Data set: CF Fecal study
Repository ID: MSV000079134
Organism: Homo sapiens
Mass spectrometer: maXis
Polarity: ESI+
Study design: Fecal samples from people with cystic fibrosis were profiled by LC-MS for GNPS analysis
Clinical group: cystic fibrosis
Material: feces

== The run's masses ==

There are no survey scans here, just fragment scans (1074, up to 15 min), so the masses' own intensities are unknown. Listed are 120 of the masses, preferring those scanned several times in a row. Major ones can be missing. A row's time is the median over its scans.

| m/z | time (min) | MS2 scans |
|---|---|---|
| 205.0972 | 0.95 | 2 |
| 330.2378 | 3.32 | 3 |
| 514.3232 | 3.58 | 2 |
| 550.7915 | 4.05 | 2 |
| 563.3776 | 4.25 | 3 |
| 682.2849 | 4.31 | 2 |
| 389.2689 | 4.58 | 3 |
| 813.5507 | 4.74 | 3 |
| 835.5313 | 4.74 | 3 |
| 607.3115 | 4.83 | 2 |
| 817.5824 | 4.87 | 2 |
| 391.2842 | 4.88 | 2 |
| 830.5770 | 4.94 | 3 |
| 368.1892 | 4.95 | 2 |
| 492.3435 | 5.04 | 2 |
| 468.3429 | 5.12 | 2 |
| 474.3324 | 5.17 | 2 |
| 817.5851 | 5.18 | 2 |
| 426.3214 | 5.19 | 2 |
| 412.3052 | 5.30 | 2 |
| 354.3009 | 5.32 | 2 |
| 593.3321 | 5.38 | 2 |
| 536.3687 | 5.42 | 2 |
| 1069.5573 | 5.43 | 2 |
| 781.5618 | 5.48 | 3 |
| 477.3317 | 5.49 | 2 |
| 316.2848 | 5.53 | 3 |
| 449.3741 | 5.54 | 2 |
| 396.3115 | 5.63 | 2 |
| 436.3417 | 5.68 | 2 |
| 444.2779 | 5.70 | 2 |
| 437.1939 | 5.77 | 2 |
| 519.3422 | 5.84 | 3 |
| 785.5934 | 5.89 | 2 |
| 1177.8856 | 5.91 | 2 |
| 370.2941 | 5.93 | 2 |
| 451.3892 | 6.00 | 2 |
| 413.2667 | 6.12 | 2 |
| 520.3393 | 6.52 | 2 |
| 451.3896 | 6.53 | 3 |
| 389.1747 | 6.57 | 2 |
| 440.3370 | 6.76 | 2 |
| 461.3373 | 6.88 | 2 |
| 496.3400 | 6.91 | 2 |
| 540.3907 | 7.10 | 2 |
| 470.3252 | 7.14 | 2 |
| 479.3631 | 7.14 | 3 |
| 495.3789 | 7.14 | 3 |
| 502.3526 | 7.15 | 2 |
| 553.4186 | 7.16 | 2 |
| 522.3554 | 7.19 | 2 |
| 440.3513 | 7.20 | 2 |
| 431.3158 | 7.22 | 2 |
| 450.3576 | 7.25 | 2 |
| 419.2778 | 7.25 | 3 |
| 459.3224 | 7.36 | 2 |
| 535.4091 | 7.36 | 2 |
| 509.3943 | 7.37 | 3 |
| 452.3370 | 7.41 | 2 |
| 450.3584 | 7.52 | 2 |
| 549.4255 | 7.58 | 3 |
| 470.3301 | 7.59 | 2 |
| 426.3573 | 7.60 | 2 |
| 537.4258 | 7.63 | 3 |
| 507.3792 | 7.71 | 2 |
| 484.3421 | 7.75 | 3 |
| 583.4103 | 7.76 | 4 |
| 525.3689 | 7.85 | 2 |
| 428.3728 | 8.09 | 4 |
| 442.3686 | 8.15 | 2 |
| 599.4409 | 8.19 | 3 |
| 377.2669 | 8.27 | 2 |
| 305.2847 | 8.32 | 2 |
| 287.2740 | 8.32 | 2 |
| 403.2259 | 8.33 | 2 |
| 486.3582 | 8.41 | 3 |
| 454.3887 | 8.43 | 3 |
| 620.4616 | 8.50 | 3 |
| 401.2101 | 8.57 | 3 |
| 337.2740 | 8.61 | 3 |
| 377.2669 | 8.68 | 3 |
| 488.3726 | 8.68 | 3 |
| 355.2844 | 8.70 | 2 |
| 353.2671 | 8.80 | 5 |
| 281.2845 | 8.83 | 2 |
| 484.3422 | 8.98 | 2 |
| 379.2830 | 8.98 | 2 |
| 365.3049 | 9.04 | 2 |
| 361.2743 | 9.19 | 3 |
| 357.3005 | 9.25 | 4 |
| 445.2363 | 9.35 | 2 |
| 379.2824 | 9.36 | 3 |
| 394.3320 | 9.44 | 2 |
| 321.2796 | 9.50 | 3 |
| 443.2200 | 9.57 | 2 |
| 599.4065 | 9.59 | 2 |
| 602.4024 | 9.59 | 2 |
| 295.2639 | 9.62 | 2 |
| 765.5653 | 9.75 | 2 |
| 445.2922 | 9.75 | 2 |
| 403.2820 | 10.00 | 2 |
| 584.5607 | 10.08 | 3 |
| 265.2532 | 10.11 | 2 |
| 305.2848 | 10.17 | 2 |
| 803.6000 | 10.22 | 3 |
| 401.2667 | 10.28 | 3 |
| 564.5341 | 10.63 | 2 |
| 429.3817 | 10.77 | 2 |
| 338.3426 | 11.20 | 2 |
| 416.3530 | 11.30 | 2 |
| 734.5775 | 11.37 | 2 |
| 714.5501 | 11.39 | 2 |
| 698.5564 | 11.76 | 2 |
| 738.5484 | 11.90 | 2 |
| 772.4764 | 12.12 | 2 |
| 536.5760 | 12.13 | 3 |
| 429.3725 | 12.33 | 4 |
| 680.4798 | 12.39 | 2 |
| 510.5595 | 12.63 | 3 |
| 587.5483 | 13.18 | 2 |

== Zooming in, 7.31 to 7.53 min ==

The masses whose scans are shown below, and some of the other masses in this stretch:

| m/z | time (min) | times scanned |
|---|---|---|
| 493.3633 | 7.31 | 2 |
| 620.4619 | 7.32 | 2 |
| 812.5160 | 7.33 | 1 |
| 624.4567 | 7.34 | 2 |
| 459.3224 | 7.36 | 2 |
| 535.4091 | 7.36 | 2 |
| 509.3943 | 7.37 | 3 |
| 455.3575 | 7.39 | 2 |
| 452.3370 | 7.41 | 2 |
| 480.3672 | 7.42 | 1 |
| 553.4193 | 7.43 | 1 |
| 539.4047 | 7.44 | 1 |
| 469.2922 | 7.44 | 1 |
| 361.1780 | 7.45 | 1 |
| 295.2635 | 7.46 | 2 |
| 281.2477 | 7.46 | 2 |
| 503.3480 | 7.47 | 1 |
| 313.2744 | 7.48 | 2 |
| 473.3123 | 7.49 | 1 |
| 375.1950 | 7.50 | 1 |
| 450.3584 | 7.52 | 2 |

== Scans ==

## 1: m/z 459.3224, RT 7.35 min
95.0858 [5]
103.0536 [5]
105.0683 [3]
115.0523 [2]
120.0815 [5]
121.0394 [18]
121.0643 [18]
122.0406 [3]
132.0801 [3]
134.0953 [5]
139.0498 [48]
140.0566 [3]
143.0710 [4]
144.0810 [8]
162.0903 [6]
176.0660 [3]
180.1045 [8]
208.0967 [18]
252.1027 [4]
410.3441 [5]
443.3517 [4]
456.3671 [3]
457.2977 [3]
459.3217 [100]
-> Small ions: 144.0810 C10H10N+, 143.0710 C7H11O3+, 139.0498 C6H7N2O2+, 132.0801 C9H10N+, 120.0815 C8H10N+, 103.0536 C8H7+, 95.0858 C7H11+. Formula candidates: C27H43N2O4+, score 0.39.

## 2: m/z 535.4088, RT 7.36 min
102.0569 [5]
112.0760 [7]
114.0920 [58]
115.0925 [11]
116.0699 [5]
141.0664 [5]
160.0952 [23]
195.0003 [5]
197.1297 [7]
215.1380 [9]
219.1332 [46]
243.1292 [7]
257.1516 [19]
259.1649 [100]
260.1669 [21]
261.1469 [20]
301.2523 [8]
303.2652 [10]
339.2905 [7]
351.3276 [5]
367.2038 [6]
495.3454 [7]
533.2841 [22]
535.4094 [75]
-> Small ions: 116.0699 C5H10NO2+, 114.0920 C6H12NO+, 112.0760 C6H10NO+.

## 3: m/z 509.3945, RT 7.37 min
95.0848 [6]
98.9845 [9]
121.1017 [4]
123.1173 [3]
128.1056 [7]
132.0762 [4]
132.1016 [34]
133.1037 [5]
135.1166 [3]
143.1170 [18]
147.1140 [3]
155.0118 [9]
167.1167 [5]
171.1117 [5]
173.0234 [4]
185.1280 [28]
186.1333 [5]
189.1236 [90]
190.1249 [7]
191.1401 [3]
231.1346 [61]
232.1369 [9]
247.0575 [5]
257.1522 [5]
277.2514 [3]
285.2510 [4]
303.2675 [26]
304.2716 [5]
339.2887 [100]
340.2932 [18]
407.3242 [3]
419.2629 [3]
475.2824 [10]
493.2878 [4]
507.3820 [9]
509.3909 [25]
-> Best formula C29H52N2O5 as [M+H]+; not identified further.
Annotated peaks: 509.3909: precursor | 339.2887: C21H39O3+ (loss of C8H14N2O2) | 303.2675: C21H35O+ | 257.1522: C17H21O2+ | 231.1346: C10H19N2O4+ | 189.1236: C8H17N2O3+ | 185.1280: C9H17N2O2+ | 143.1170: C7H15N2O+ | 132.1016: C6H14NO2+ | 95.0848: C7H11+

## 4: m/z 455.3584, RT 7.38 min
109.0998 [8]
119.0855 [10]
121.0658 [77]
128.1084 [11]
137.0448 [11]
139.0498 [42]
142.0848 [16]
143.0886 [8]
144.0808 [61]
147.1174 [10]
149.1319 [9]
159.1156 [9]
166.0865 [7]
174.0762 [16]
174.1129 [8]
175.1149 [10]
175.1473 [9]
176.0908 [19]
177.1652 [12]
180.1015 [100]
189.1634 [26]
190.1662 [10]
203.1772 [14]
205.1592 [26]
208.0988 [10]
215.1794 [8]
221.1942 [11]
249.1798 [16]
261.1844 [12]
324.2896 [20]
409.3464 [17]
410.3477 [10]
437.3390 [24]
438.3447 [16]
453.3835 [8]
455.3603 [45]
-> Small ions: 174.1129 C8H16NO3+, 149.1319 C11H17+, 147.1174 C11H15+, 144.0808 C10H10N+, 139.0498 C6H7N2O2+, 119.0855 C9H11+.

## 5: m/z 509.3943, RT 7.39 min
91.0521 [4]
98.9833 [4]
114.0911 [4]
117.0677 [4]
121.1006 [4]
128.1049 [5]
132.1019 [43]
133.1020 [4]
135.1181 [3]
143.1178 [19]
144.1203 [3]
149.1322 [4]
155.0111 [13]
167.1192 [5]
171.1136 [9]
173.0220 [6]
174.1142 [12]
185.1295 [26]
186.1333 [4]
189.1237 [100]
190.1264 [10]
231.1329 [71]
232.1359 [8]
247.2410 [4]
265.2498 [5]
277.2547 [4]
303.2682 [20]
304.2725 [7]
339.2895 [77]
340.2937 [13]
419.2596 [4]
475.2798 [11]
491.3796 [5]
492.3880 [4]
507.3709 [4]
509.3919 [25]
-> Small ions: 143.1178 C7H15N2O+, 132.1019 C6H14NO2+.

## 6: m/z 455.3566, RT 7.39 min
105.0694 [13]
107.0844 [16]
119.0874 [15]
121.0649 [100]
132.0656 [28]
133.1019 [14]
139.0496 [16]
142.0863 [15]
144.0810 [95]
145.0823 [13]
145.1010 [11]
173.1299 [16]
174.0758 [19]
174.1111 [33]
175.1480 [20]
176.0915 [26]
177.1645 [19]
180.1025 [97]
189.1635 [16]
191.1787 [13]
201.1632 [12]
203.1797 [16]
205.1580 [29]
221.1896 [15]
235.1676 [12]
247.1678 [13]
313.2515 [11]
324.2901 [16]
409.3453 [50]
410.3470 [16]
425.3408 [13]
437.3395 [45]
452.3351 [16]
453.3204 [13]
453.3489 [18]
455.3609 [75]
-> Small ions: 145.1010 C11H13+, 144.0810 C10H10N+, 142.0863 C7H12NO2+, 139.0496 C6H7N2O2+, 133.1019 C10H13+, 132.0656 C5H10NO3+, 121.0649 C8H9O+, 105.0694 C8H9+.

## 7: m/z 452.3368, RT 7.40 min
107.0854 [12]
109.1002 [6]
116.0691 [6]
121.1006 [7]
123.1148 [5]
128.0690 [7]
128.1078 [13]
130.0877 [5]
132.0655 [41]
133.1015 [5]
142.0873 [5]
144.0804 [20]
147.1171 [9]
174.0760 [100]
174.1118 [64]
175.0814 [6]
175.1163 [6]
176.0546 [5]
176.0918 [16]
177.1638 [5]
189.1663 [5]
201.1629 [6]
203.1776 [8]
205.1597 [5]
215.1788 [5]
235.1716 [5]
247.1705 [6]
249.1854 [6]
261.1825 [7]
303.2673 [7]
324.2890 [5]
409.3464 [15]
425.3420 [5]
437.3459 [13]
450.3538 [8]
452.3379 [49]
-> Ion formula probably C26H46NO5+.
Annotated peaks: 452.3379: precursor | 324.2890: C20H38NO2+ (loss of C6H8O3) | 303.2673: C21H35O+ (loss of C5H11NO4) | 249.1854: C16H25O2+ | 215.1788: C16H23+ | 201.1629: C15H21+ | 177.1638: C13H21+ | 176.0918: C7H14NO4+ | 176.0546: C6H10NO5+ | 174.1118: C8H16NO3+ | 174.0760: C7H12NO4+ | 147.1171: C11H15+ | 144.0804: C10H10N+ | 133.1015: C10H13+ | 132.0655: C5H10NO3+ | 128.1078: C7H14NO+ | 121.1006: C9H13+ | 109.1002: C8H13+ | 107.0854: C8H11+

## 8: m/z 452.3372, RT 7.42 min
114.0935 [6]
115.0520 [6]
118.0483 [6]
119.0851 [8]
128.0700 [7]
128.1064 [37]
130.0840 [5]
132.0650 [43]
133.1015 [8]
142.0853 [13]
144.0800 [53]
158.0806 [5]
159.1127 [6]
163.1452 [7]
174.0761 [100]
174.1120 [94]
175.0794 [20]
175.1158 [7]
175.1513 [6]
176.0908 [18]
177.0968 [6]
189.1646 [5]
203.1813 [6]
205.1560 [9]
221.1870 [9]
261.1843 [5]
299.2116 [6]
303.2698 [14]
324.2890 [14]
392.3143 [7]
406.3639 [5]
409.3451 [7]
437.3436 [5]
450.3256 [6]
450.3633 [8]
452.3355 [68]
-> Ion formula probably C26H46NO5+.
Annotated peaks: 452.3355: precursor | 392.3143: C24H42NO3+ (loss of C2H4O2) | 324.2890: C20H38NO2+ (loss of C6H8O3) | 261.1843: C17H25O2+ (loss of C9H21NO3) | 189.1646: C14H21+ | 176.0908: C7H14NO4+ | 174.1120: C8H16NO3+ | 174.0761: C7H12NO4+ | 158.0806: C7H12NO3+ | 144.0800: C10H10N+ | 142.0853: C7H12NO2+ | 133.1015: C10H13+ | 132.0650: C5H10NO3+ | 128.1064: C7H14NO+ | 128.0700: C6H10NO2+ | 119.0851: C9H11+

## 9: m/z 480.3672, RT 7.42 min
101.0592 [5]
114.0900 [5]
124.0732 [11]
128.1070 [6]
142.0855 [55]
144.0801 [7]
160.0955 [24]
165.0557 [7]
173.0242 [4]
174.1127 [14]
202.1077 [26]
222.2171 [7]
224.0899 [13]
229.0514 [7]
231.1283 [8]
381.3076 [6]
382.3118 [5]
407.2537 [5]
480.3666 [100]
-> Small ions: 174.1127 C8H16NO3+, 144.0801 C10H10N+, 128.1070 C7H14NO+.

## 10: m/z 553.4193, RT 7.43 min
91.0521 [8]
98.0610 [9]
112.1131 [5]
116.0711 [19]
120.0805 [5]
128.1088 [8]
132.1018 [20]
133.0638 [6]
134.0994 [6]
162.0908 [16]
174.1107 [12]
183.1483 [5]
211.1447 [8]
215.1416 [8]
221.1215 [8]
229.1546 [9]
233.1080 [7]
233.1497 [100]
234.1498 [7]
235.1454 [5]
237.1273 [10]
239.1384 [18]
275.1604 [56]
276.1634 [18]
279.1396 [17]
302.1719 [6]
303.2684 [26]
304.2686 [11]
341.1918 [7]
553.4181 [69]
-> Small ions: 132.1018 C6H14NO2+, 116.0711 C5H10NO2+.

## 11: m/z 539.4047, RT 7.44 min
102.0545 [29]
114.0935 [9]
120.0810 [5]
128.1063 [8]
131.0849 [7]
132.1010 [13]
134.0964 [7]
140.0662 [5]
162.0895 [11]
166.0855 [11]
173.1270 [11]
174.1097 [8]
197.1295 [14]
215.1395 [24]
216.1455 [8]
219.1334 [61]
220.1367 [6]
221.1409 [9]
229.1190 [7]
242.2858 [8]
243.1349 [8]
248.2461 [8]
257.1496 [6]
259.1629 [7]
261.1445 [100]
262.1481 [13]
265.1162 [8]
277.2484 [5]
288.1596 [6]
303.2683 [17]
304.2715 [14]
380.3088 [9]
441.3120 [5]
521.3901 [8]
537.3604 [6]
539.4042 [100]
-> Ion formula probably C30H55N2O6+.
Annotated peaks: 539.4042: precursor | 441.3120: C27H41N2O3+ | 303.2683: C21H35O+ | 288.1596: C17H22NO3+ | 277.2484: C14H33N2O3+ | 261.1445: C11H21N2O5+ | 257.1496: C12H21N2O4+ | 243.1349: C11H19N2O4+ | 229.1190: C10H17N2O4+ | 219.1334: C9H19N2O4+ | 215.1395: C10H19N2O3+ | 166.0855: C9H12NO2+ | 134.0964: C9H12N+ | 132.1010: C6H14NO2+ | 131.0849: C10H11+ | 128.1063: C7H14NO+ | 120.0810: C8H10N+ | 102.0545: C4H8NO2+

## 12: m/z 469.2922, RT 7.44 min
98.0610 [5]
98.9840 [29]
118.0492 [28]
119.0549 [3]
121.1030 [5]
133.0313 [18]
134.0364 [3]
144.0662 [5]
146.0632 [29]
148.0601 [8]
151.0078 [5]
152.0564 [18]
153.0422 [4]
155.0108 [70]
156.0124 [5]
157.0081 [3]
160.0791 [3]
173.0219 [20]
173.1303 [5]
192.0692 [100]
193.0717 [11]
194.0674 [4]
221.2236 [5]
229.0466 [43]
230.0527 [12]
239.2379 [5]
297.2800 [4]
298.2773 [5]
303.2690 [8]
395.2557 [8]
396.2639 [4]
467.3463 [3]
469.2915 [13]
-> A weak lead: LPG O-16:1, C22H45O8P, [M+H]+.
Annotated peaks: 469.2915: precursor | 395.2557: C19H40O6P+ (loss of C3H6O2) | 303.2690: C21H35O+ | 239.2379: C16H31O+ | 229.0466: C6H14O7P+ | 155.0108: C3H8O5P+ | 98.9840: H4O4P+

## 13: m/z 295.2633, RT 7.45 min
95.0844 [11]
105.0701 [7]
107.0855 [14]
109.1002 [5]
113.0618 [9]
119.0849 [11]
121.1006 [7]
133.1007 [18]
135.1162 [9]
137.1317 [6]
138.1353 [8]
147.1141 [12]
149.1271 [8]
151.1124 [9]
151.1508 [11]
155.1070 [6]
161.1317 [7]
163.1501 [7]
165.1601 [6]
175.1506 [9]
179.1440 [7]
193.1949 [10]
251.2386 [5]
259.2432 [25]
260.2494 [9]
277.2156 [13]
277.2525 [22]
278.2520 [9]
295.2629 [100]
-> The ion is C19H35O2+. A better scan would help confirm this.
Structure candidates for C19H34O2 [M+H]+, most likely first: C=CC(C)(O)CC1C(C)(O)CCC2C(C)(C)CCCC21C 12% | CC(C)(O)CCCC1(C2CCC3C(O)CCCC32C)CC1 5% | none of these 83%
Annotated peaks: 295.2629: precursor | 277.2525: C19H33O+ (loss of H2O) | 259.2432: C19H31+ (loss of 2 H2O) | 193.1949: C14H25+ (loss of C5H10O2) | 161.1317: C12H17+ | 155.1070: C9H15O2+ (loss of C10H20) | 151.1124: C10H15O+ (loss of C9H20O) | 137.1317: C10H17+ (loss of C9H18O2) | 135.1162: C10H15+ (loss of C9H20O2) | 133.1007: C10H13+ | 121.1006: C9H13+ (loss of C10H22O2) | 119.0849: C9H11+ | 109.1002: C8H13+ (loss of C11H22O2) | 107.0855: C8H11+ (loss of C11H24O2) | 105.0701: C8H9+

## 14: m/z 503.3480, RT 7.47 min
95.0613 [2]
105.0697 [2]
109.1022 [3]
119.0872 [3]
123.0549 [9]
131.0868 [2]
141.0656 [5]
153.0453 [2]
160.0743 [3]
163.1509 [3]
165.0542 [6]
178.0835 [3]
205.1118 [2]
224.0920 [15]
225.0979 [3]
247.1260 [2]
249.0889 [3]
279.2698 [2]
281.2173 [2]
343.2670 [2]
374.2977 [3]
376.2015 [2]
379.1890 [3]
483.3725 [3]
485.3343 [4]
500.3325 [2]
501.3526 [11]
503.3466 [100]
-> Small ions: 141.0656 C6H9N2O2+, 105.0697 C8H9+.

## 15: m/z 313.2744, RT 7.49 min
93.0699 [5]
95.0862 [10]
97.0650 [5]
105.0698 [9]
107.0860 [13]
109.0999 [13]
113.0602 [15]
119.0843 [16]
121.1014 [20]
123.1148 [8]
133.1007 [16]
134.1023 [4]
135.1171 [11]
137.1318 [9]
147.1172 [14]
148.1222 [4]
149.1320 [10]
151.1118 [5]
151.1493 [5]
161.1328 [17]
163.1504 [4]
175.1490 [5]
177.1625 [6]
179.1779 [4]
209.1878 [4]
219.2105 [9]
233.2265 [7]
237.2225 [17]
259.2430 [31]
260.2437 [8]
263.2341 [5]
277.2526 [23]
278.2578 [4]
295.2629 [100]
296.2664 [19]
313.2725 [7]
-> The ion is C19H37O3+.
Annotated peaks: 313.2725: precursor | 295.2629: C19H35O2+ (loss of H2O) | 277.2526: C19H33O+ (loss of 2 H2O) | 259.2430: C19H31+ (loss of 3 H2O) | 233.2265: C17H29+ | 219.2105: C16H27+ | 161.1328: C12H17+ | 151.1118: C10H15O+ | 149.1320: C11H17+ | 147.1172: C11H15+ | 137.1318: C10H17+ (loss of C9H20O3) | 135.1171: C10H15+ | 133.1007: C10H13+ | 121.1014: C9H13+ | 113.0602: C6H9O2+ | 107.0860: C8H11+ | 105.0698: C8H9+ | 97.0650: C6H9O+ | 95.0862: C7H11+ | 93.0699: C7H9+

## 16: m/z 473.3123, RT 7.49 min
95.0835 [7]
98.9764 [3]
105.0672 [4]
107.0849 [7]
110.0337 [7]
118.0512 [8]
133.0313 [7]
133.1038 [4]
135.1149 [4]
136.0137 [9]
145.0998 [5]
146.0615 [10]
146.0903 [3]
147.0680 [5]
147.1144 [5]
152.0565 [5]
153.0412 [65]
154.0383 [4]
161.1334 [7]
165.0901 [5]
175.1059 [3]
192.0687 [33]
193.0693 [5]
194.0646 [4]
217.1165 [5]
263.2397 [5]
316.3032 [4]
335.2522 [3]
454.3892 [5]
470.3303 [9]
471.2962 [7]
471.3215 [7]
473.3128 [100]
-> Ion formula probably C26H41N4O4+.
Structure candidates for C26H40N4O4 [M+H]+, most likely first: COCC12CCC(C)(O)CC1CCC1C3CCC(C(=O)Cn4ncc(C(N)=O)n4)C3(C)CCC12 14% | none of these 86%
Annotated peaks: 473.3128: precursor | 192.0687: C13H8N2+• | 165.0901: C10H13O2+ | 153.0412: C5H5N4O2+ | 107.0849: C8H11+

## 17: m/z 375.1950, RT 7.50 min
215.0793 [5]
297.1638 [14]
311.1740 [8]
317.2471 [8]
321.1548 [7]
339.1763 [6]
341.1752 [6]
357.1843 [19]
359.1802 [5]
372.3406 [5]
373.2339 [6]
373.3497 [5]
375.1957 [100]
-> Neutral losses: H2O to 357.1843. Formula candidates: C17H31N2O5S+, score 0.09.

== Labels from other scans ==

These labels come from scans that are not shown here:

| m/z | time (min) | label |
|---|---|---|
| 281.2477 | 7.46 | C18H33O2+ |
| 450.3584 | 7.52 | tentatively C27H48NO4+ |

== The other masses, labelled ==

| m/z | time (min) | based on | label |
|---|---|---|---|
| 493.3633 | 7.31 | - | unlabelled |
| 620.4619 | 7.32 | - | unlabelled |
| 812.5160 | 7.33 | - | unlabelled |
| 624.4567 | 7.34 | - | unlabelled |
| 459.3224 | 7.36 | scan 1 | unlabelled |
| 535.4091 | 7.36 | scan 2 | unlabelled |
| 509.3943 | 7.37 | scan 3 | probably C29H52N2O5 [M+H]+ |
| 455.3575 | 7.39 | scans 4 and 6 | unlabelled |
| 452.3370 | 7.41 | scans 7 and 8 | tentatively C26H46NO5+ |
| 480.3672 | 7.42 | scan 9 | unlabelled |
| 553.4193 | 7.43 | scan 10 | unlabelled |
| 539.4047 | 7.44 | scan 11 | tentatively C30H55N2O6+ |
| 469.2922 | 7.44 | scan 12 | tentatively LPG O-16:1, C22H45O8P [M+H]+ |
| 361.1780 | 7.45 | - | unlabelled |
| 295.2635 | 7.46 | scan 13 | probably C19H35O2+ |
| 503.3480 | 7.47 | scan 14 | unlabelled |
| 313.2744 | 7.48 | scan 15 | C19H37O3+ |
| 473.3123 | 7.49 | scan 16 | tentatively C26H41N4O4+ |
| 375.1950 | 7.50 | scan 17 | unlabelled |